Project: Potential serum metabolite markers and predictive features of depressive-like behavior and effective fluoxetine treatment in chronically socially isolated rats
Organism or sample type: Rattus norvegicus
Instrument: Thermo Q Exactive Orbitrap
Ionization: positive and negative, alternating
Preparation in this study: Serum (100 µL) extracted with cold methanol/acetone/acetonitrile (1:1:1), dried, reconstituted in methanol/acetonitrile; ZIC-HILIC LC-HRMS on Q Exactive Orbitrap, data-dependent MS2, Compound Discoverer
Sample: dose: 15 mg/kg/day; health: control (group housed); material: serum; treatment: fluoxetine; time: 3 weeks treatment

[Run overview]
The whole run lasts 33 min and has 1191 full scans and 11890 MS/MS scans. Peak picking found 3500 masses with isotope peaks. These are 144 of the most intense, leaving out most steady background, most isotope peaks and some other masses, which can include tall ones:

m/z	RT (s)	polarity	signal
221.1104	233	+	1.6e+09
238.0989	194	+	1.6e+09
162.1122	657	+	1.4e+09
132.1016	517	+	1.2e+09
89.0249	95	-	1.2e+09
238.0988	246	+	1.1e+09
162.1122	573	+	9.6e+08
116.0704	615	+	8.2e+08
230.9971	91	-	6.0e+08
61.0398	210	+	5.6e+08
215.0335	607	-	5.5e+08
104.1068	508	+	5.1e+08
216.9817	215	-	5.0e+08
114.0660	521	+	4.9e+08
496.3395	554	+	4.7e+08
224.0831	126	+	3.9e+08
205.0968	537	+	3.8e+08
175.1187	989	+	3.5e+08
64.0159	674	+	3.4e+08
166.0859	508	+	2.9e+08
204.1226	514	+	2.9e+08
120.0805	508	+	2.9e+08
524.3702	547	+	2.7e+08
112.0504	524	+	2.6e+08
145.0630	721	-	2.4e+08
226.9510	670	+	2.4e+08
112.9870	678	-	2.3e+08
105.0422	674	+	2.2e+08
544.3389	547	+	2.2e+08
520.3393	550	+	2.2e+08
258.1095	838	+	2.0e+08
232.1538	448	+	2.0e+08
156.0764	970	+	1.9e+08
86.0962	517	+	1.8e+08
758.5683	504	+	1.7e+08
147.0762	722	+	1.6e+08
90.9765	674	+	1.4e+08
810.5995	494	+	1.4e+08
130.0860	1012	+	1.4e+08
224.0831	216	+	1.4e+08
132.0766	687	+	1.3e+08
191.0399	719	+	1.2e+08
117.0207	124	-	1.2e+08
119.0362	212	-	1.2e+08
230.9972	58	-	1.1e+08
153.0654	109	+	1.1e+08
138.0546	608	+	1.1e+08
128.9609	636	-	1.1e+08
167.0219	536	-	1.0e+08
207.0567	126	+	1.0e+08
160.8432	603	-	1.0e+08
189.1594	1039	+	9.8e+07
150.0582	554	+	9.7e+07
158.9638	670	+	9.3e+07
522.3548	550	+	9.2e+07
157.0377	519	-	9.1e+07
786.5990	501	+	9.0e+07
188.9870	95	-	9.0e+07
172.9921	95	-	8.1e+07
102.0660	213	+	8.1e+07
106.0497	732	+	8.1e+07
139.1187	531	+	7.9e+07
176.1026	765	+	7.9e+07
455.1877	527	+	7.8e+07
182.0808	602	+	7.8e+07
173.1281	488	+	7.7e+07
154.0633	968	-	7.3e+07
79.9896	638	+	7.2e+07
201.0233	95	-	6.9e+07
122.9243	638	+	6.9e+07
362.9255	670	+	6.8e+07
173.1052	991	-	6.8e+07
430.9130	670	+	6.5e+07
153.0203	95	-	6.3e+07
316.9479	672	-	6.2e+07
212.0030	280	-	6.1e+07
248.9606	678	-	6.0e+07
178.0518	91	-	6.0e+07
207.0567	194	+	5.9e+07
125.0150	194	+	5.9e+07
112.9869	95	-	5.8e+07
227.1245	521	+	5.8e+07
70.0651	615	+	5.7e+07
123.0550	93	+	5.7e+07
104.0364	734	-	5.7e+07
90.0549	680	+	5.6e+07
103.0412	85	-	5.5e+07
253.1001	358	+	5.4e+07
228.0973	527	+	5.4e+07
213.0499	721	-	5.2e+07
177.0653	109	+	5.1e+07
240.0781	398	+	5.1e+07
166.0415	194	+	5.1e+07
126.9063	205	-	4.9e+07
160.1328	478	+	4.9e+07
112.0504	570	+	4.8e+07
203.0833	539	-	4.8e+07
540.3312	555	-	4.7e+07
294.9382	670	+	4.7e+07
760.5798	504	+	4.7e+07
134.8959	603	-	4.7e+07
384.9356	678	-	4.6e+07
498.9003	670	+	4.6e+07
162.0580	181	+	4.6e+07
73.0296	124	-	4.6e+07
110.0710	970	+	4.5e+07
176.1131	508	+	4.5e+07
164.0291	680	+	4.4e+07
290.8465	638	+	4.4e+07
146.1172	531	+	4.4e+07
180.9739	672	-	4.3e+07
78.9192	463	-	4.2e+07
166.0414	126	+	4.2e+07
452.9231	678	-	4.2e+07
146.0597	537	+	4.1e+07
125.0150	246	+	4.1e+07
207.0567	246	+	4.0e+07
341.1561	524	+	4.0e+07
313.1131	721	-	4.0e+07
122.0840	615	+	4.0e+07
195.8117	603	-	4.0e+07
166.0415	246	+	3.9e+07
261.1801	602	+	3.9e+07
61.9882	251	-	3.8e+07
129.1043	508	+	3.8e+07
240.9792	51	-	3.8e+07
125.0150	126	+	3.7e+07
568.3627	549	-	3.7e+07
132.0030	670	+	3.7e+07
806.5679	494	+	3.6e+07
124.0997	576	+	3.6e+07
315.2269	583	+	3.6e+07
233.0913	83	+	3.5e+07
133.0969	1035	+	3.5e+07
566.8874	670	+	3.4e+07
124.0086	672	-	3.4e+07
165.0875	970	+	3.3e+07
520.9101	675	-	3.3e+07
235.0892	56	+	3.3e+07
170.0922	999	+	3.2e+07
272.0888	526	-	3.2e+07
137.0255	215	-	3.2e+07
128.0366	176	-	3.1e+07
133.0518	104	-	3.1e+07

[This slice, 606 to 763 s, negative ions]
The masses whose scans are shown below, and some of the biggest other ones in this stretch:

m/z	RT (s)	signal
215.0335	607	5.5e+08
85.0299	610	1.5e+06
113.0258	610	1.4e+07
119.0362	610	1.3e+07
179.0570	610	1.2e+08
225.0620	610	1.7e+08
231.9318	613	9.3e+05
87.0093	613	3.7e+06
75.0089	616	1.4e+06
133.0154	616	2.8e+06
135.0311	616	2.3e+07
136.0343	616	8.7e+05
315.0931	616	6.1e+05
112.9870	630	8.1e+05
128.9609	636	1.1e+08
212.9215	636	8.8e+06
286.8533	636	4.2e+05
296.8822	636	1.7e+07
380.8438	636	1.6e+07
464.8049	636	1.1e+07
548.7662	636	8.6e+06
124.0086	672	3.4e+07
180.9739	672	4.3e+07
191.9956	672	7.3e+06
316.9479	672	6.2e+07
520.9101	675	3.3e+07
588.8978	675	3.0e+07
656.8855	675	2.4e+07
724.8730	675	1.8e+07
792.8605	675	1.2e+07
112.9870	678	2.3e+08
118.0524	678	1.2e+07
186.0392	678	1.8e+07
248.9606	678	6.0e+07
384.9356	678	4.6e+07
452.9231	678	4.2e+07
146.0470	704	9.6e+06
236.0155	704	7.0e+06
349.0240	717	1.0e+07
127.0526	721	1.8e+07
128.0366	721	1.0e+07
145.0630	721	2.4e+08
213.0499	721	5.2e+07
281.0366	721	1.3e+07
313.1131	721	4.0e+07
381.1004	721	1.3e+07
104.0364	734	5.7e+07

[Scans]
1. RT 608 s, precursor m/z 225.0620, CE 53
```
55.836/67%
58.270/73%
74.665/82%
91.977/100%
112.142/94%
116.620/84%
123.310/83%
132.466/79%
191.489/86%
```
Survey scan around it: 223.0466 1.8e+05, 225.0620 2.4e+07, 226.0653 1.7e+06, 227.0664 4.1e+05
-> Best ion formula, uncertain: C8H9N4O4-. This ion alone may not settle the call. Much of the strong signal is not assigned to this ion.

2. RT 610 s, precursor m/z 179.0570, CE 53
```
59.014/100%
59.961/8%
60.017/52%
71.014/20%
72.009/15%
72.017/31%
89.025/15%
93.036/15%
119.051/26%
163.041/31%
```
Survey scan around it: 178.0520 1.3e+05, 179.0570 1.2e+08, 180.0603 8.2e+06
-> Best ion formula, uncertain: C7H7N4O2-. A better scan would help confirm this. Much of the strong signal is not assigned to this ion.

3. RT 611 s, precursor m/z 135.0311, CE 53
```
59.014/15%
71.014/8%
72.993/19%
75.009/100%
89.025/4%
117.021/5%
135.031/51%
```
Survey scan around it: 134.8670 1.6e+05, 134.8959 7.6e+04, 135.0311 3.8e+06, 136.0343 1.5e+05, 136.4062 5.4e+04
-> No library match. Formula: undetermined.

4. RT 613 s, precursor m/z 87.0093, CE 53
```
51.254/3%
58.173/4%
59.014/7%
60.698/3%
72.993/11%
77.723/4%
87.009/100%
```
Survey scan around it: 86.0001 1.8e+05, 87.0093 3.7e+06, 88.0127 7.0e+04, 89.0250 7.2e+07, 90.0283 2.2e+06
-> Best ion formula, uncertain: C3H3O3-. (p = 0.72).
Assigned peaks: m/z 87.009 C3H3O3- (precursor); m/z 72.993 C2HO3- (CH2 lost); m/z 59.014 C2H3O2- (CO lost)
Ranked candidates for C3H4O3 [M-H]-: Pyruvic acid, CC(=O)C(=O)O, p=0.10; 1,4-dioxaspiro[2.2]pentan-2-ol, OC1OC12CO2, p=0.03; something else, p=0.87

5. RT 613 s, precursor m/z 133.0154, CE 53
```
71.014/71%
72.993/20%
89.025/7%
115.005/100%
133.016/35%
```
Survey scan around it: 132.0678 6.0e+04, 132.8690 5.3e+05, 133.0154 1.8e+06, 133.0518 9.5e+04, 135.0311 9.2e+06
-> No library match. Formula: undetermined. Precursor loses H2O to 115.005.

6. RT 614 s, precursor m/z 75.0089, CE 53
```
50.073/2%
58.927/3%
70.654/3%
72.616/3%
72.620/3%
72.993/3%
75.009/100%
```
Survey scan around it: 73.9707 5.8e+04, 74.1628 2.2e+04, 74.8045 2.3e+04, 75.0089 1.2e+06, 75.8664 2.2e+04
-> Best ion formula, uncertain: C2H3O3-.

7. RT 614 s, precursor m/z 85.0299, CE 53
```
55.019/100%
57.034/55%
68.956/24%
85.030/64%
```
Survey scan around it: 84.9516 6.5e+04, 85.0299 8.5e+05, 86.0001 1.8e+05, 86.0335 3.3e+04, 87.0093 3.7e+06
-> Ion C4H5O2-, likely [M-H]- of C4H6O2; structure open. (p = 0.90).
Assigned peaks: m/z 85.030 C4H5O2- (precursor); m/z 57.034 C3H5O- (CO lost); m/z 55.019 C3H3O- (CH2O lost)
Ranked candidates for C4H6O2 [M-H]-: Methacrylic acid, C=C(C)C(=O)O, p=0.25; 3-methyl-2H-oxet-4-ol, CC1=C(O)OC1, p=0.07; Cyclopropane carboxylic acid, O=C(O)C1CC1, p=0.07; 1-(oxiran-2-yl)ethenol, C=C(O)C1CO1, p=0.06; something else, p=0.55

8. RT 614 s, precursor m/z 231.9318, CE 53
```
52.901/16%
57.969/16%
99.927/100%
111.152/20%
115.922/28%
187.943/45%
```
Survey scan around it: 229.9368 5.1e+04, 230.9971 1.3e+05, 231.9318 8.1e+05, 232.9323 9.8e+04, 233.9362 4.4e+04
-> Reads as inorganic or metal-containing ion. (p = 0.80)

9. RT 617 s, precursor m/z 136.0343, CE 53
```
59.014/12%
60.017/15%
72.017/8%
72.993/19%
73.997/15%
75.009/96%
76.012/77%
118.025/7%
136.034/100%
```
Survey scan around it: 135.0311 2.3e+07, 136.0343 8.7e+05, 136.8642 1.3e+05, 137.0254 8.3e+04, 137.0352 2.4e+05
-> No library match. Formula: undetermined.

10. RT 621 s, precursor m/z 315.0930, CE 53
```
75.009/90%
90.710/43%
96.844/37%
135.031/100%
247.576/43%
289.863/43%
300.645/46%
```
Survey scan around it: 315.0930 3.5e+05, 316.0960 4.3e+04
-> Best ion formula, uncertain: C10H19O11-. This ion alone may not settle the call. Much of the strong signal is not assigned to this ion.

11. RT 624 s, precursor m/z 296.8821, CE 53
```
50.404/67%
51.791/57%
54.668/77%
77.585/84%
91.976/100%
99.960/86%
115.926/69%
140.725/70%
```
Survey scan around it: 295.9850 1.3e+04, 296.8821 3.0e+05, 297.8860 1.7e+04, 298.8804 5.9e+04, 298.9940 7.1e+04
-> Reads as inorganic or metal-containing ion. A better scan would help confirm this. (p = 0.78)

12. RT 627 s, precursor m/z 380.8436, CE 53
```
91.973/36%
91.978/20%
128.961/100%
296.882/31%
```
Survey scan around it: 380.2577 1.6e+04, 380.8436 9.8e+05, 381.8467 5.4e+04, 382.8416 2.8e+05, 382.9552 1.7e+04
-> Reads as inorganic or metal-containing ion. (p = 0.65)

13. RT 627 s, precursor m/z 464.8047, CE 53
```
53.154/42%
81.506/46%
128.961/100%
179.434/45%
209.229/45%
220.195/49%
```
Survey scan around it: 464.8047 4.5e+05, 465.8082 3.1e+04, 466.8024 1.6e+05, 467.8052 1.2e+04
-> Reads as inorganic or metal-containing ion. A better scan would help confirm this. (p = 0.78)

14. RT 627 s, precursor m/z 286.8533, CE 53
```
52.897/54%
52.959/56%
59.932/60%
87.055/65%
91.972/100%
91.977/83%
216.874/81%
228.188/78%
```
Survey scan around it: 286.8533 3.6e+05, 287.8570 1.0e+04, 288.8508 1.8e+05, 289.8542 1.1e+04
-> Reads as inorganic or metal-containing ion. (p = 0.65)

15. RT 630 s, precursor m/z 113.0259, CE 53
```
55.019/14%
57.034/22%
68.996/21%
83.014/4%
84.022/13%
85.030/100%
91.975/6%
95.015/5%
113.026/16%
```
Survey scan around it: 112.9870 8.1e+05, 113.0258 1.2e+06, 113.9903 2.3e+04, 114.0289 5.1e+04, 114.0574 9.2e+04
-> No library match. Formula: undetermined.

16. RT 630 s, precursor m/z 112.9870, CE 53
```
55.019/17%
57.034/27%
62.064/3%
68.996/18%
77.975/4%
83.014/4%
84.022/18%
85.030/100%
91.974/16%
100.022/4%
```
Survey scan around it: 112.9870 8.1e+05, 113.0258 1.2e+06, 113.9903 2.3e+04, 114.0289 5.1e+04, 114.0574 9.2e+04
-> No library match. Formula: undetermined. The spectrum may be mixed.

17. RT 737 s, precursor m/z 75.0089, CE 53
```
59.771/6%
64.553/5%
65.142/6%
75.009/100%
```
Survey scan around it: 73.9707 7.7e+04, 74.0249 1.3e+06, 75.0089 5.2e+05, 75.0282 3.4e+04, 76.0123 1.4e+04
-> Ion formula C2H3O3-; adduct and structure open. A better scan would help confirm this.

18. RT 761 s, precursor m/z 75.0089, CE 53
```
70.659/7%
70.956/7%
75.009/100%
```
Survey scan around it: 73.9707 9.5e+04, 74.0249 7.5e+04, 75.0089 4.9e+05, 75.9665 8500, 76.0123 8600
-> Best ion formula, uncertain: C2H3O3-. May be an in-source fragment.

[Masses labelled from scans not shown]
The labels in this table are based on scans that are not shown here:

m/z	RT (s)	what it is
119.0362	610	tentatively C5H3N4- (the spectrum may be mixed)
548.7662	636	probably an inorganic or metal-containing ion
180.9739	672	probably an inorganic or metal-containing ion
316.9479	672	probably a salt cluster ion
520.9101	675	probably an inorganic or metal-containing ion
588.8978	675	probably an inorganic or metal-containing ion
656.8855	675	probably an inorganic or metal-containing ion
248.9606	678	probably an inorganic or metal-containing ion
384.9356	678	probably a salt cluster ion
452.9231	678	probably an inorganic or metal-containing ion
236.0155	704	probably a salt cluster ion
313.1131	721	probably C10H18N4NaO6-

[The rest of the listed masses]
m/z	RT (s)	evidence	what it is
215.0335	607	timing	probably [M+Cl]- of the molecule that gives 179.0570 (tentatively C7H8N4O2)
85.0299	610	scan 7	probably C4H6O2 [M-H]-
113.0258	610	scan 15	no label
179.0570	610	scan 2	tentatively C7H7N4O2- (the spectrum may be mixed), which with 225.0620 and 215.0335 fits [M-H]- of C7H8N4O2
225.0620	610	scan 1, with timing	probably [M+HCOO]- of the molecule that gives 179.0570 (tentatively C7H8N4O2)
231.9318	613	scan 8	probably an inorganic or metal-containing ion
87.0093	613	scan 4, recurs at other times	tentatively C3H3O3- (perhaps background, or a peak's tail)
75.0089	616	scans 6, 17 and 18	tentatively C2H3O3-
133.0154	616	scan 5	no label
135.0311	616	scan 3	no label
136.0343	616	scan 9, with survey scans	probably an isotope peak of 135.0311
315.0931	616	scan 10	tentatively C10H19O11- (the spectrum may be mixed)
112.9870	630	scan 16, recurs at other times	no label (perhaps background, or a peak's tail)
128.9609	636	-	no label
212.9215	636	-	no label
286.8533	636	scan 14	probably an inorganic or metal-containing ion
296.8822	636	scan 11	probably an inorganic or metal-containing ion
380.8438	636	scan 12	probably an inorganic or metal-containing ion
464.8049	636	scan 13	probably an inorganic or metal-containing ion
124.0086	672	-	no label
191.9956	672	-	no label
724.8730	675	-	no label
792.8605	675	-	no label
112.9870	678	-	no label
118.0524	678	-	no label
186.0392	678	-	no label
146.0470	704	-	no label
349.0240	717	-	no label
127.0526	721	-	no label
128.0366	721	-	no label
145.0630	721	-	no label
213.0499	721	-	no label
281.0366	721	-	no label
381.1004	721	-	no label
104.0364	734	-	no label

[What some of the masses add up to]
- At 610 s, 3 masses probably come from one molecule, C7H8N4O2: 179.0570 [M-H]-, 225.0620 [M+HCOO]- and 215.0335 [M+Cl]-.